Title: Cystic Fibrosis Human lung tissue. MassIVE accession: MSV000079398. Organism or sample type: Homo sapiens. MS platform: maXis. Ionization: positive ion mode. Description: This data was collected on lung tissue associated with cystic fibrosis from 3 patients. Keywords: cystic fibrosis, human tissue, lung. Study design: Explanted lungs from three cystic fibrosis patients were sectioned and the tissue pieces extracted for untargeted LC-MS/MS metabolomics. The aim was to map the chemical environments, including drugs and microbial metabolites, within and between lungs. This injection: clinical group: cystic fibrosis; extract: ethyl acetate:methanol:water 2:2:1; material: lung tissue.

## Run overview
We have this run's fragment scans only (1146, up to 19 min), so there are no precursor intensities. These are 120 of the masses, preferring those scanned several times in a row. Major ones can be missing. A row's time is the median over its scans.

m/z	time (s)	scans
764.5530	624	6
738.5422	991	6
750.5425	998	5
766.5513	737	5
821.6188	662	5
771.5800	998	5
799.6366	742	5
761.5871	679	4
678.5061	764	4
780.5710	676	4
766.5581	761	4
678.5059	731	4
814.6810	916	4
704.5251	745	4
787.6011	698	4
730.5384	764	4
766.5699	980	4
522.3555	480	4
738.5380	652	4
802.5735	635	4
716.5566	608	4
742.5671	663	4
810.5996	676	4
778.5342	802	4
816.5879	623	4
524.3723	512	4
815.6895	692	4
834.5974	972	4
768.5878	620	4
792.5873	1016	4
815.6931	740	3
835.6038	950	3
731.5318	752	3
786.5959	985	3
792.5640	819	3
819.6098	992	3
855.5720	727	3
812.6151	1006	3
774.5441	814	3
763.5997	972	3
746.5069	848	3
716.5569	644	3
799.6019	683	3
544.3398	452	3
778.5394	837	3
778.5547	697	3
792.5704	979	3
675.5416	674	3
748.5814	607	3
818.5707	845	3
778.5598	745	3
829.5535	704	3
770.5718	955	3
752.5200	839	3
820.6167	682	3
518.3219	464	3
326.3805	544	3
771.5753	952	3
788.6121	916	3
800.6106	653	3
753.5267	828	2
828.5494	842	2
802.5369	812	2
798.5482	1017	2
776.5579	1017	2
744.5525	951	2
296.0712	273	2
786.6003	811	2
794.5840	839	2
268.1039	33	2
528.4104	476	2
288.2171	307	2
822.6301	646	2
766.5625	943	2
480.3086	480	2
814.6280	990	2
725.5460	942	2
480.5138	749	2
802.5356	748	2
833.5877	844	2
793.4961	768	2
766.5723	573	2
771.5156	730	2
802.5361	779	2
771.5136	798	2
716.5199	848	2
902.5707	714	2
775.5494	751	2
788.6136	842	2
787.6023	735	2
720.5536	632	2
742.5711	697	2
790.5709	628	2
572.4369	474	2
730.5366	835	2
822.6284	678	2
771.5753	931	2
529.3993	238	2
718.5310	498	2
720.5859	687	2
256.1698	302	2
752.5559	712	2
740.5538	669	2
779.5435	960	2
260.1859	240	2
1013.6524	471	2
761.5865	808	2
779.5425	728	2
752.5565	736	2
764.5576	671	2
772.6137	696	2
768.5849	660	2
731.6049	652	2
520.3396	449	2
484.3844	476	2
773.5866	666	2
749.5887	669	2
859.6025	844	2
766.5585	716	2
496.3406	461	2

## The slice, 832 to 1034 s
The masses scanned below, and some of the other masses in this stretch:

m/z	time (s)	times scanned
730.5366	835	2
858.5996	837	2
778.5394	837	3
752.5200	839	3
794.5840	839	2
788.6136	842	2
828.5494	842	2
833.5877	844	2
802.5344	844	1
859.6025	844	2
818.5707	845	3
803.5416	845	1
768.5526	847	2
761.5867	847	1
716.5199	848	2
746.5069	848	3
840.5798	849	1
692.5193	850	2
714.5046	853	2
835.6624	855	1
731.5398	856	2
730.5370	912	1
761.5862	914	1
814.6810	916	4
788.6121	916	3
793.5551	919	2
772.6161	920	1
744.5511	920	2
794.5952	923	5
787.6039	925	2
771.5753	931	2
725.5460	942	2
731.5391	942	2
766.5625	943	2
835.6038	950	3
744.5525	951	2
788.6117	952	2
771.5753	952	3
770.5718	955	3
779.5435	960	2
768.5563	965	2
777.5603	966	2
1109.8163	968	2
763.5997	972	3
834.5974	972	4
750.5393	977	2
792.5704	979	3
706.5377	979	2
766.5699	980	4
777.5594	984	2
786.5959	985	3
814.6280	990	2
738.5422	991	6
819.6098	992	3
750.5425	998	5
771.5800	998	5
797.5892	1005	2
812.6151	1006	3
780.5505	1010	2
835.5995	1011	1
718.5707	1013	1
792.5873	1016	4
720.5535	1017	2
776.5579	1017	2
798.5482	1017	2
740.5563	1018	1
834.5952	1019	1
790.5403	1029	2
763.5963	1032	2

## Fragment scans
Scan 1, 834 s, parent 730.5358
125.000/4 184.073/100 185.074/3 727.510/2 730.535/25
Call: PC 32:2, C40H76NO8P, [M+H]+; phosphatidylcholine by its class-specific fragments. Only the total of carbons and double bonds is known.

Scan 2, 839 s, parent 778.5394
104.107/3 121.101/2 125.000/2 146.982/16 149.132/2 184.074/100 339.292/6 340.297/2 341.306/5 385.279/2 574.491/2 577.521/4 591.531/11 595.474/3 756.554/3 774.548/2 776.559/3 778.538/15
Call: Likely formula C44H76NO8P ([M+H]+, ion C44H77NO8P+). Likely class: Glycerophospholipids. A better scan would help confirm this.
Peak formulas, by exact mass: m/z 778.538 precursor; m/z 341.306 C21H41O3+; m/z 339.292 C21H39O3+

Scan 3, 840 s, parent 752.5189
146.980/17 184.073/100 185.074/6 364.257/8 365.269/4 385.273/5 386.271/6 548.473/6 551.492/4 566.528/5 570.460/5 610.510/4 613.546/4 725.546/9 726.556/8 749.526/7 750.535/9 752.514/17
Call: Appears at about the same time as scan 1, and the two masses fit one molecule, C40H76NO8P, as [M+H]+ there and [M+Na]+ here. Without that clue: Likely formula C42H74NO8P ([M+H]+, ion C42H75NO8P+). Likely class: Glycerophospholipids. A better scan would help confirm this.
Peak formulas, by exact mass: m/z 386.271 C24H36NO3+; m/z 365.269 C22H37O4+

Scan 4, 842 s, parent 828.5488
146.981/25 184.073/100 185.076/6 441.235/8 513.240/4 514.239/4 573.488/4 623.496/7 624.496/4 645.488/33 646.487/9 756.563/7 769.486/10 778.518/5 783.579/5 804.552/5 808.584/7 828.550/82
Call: Ion formula probably C46H80NNaO8P+. Likely class: Glycerophospholipids. A better scan would help confirm this.
Peak formulas, by exact mass: m/z 828.550 precursor; m/z 756.563 C44H80NNaO5P+ (loss of C2O3); m/z 513.240 C27H39NaO6P+

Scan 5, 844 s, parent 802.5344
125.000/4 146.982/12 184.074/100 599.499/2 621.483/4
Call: Likely the lipid PC 38:8 (C46H76NO8P, [M+H]+).

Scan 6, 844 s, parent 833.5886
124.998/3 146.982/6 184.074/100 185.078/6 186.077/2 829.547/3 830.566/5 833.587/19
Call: Likely the lipid PC 40:7 (C48H82NO8P, [M+H]+). The selected precursor is its M+1 isotope peak.

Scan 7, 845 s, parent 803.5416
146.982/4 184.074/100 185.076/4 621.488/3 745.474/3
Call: Likely the lipid PC 38:8 (C46H76NO8P, [M+H]+). The selected precursor is its M+1 isotope peak.

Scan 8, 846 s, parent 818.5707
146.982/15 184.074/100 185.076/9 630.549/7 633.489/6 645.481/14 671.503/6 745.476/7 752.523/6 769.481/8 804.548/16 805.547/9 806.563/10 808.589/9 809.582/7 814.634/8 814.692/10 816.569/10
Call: Ion formula probably C47H81NO8P+.
Peak formulas, by exact mass: m/z 752.523 C42H75NO8P+ (loss of C5H6); m/z 745.476 C43H70O8P+ (loss of C4H11N); m/z 630.549 C40H72NO4+ (loss of C7H9O4P)

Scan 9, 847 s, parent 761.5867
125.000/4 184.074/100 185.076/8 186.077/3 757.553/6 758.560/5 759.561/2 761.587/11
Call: Likely the lipid PC 34:1 (C42H82NO8P, [M+H]+). The selected precursor is its M+1 isotope peak.

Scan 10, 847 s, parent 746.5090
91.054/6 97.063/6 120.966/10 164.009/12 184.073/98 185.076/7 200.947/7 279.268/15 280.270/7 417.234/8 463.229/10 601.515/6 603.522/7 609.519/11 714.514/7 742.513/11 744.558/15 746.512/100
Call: Ion formula probably C43H73NO7P+. A better scan would help confirm this.
Peak formulas, by exact mass: m/z 746.512 precursor; m/z 463.229 C25H36O6P+; m/z 279.268 C19H35O+; m/z 91.054 C7H7+

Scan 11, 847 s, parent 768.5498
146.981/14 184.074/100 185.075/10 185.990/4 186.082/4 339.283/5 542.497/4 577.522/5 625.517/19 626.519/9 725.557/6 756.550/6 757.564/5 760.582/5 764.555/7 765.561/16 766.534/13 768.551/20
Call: Likely formula C43H78NO8P ([M+H]+, ion C43H79NO8P+). Likely class: Glycerophospholipids.
Peak formulas, by exact mass: m/z 768.551 precursor; m/z 577.522 C37H69O4+ (loss of C6H10NO4P); m/z 542.497 C36H64NO2+

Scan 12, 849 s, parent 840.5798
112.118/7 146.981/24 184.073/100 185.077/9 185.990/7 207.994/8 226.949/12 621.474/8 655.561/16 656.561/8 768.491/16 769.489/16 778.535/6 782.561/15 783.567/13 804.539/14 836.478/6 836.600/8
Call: Ion formula probably C46H83NO10P+. Likely class: Glycerophospholipids.
Peak formulas, by exact mass: m/z 778.535 C44H77NO8P+ (loss of C2H6O2); m/z 769.489 C41H72NO10P+•; m/z 768.491 C42H73O10P+•; m/z 656.561 C42H74NO4+ (loss of C4H9O6P); m/z 621.474 C37H65O7+

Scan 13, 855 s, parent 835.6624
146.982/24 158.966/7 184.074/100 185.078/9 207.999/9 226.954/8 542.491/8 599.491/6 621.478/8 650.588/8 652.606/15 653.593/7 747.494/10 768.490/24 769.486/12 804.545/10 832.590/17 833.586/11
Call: Ion formula probably C47H93N2NaO6P+.
Peak formulas, by exact mass: m/z 207.999 C3H8NNaO6P+

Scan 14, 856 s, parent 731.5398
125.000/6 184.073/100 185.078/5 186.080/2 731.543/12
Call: Likely the lipid PC 32:2 (C40H76NO8P, [M+H]+). The selected precursor is its M+1 isotope peak.

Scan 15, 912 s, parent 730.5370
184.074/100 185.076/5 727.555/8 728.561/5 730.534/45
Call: Likely formula C40H76NO8P ([M+H]+, ion C40H77NO8P+). Likely class: Glycerophospholipids.

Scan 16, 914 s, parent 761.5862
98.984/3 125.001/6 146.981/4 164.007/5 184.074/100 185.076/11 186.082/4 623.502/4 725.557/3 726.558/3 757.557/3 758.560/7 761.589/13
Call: Likely the lipid PC 34:1 (C42H82NO8P, [M+H]+). The selected precursor is its M+1 isotope peak.

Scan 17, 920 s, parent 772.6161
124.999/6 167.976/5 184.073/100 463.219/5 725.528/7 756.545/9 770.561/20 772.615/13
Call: Likely the lipid PC O-36:2 (C44H86NO7P, [M+H]+).

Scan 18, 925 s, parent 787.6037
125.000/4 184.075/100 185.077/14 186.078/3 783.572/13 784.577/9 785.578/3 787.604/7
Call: The ion is C44H85NO8P+. The selected precursor is its M+1 isotope peak.

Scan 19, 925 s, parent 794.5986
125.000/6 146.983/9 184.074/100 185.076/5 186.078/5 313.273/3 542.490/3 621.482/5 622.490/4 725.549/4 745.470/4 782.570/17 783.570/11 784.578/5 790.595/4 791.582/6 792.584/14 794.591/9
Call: Ion formula probably C44H86NNaO7P+. This ion alone may not settle the call.
Peak formulas, by exact mass: m/z 621.482 C34H70O7P+ (loss of C10H16NNa)

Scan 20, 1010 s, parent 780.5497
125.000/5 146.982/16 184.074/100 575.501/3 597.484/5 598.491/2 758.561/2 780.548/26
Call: Ion formula probably C42H80NNaO8P+. Likely class: Glycerophospholipids.

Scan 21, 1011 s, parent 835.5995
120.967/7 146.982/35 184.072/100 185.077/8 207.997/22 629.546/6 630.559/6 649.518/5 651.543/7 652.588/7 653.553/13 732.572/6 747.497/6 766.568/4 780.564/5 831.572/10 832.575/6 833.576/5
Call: Ion formula probably C48H85NO8P+. The selected precursor is its M+1 isotope peak.

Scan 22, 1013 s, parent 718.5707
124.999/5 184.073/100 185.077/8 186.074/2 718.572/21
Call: Level 3: PC O-32:1 | C40H80NO7P | [M+H]+.

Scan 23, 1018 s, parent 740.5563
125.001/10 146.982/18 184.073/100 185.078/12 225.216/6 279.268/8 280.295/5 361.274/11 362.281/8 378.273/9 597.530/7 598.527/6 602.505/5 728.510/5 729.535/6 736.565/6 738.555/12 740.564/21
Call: Appears at about the same time as scan 22, and together they fit one molecule, C40H80NO7P, as [M+H]+ there and [M+Na]+ here. Going by this scan only: Likely the lipid PC O-34:4 (C42H78NO7P, [M+H]+). A better scan would help confirm this.
Peak formulas, by exact mass: m/z 740.564 precursor; m/z 597.530 C40H69O3+; m/z 362.281 C19H41NO3P+; m/z 361.274 C23H37O3+; m/z 279.268 C19H35O+

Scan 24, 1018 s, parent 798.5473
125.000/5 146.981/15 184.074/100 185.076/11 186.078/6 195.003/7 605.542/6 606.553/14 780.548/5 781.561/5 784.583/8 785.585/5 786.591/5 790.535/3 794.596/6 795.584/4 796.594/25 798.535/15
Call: Ion formula probably C40H81NO12P+. The call may need more than this one scan.

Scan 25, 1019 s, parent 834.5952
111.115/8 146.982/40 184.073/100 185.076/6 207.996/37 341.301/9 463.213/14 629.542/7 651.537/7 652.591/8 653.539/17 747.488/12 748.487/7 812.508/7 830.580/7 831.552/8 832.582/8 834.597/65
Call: Likely formula C48H84NO8P ([M+H]+, ion C48H85NO8P+). A better scan would help confirm this.
Peak formulas, by exact mass: m/z 834.597 precursor; m/z 748.487 C42H71NO8P+ (loss of C6H14); m/z 463.213 C24H34NO6P+•

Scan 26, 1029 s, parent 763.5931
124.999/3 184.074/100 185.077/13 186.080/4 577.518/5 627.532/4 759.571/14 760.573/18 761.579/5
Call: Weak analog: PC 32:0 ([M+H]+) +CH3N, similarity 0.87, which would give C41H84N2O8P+.

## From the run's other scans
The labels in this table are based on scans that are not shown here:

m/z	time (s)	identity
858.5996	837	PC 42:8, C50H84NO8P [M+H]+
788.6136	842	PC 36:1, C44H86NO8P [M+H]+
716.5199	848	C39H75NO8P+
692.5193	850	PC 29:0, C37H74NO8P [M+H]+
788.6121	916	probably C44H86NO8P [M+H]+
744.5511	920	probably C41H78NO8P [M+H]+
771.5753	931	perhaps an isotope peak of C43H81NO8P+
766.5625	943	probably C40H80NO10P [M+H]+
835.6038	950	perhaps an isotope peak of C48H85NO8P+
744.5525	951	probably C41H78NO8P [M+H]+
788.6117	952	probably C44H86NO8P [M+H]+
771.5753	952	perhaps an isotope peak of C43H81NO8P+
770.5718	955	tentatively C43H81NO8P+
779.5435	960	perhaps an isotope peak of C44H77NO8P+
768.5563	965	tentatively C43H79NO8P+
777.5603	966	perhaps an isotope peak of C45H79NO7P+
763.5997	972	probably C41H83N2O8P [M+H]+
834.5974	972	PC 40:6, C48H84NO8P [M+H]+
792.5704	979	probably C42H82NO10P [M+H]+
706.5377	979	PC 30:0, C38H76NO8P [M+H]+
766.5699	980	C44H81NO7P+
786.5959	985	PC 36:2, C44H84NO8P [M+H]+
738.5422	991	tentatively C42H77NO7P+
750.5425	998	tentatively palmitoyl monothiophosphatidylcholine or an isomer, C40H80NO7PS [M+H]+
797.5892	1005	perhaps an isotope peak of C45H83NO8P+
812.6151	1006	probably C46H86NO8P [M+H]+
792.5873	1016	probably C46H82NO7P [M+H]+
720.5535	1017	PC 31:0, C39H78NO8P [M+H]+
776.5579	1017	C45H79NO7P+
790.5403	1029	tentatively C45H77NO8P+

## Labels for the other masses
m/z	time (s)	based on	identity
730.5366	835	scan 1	PC 32:2, C40H76NO8P [M+H]+
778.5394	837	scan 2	probably C44H76NO8P [M+H]+
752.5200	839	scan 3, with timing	probably C42H74NO8P [M+H]+, though it may just be [M+Na]+ of the molecule that gives 730.5366 (PC 32:2)
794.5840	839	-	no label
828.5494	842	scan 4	tentatively C46H80NNaO8P+
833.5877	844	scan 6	perhaps an isotope peak of C48H83NO8P+
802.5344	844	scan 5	likely PC 38:8, C46H76NO8P [M+H]+
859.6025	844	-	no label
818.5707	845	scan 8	tentatively C47H81NO8P+
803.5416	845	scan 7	perhaps an isotope peak of C46H77NO8P+
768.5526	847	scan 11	probably C43H78NO8P [M+H]+
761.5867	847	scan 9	perhaps an isotope peak of C42H83NO8P+
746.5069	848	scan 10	tentatively C43H73NO7P+
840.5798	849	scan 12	tentatively C46H83NO10P+
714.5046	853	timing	probably [M+Na]+ of the molecule that gives 692.5193 (PC 29:0)
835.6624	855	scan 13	tentatively C47H93N2NaO6P+
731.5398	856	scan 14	perhaps an isotope peak of C40H77NO8P+
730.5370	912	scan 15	probably C40H76NO8P [M+H]+
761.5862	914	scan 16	perhaps an isotope peak of C42H83NO8P+
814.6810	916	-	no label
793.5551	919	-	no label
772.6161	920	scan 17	likely PC O-36:2, C44H86NO7P [M+H]+
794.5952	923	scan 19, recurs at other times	tentatively C44H86NNaO7P+ (perhaps background, or a peak's tail)
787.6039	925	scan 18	perhaps an isotope peak of C44H85NO8P+
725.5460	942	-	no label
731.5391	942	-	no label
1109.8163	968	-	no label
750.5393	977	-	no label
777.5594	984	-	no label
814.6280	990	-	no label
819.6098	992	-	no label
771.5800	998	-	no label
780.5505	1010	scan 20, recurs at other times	tentatively C42H80NNaO8P+ (perhaps background, or a peak's tail)
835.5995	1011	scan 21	perhaps an isotope peak of C48H85NO8P+
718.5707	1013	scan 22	PC O-32:1, C40H80NO7P [M+H]+
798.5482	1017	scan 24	tentatively C40H81NO12P+
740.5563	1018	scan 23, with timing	likely PC O-34:4, C42H78NO7P [M+H]+, though it may just be [M+Na]+ of the molecule that gives 718.5707 (PC O-32:1)
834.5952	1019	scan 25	probably C48H84NO8P [M+H]+
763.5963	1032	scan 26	no label

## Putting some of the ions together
- At 850 s, 2 masses probably come from one molecule, PC 29:0 (C37H74NO8P): 692.5193 [M+H]+ and 714.5046 [M+Na]+.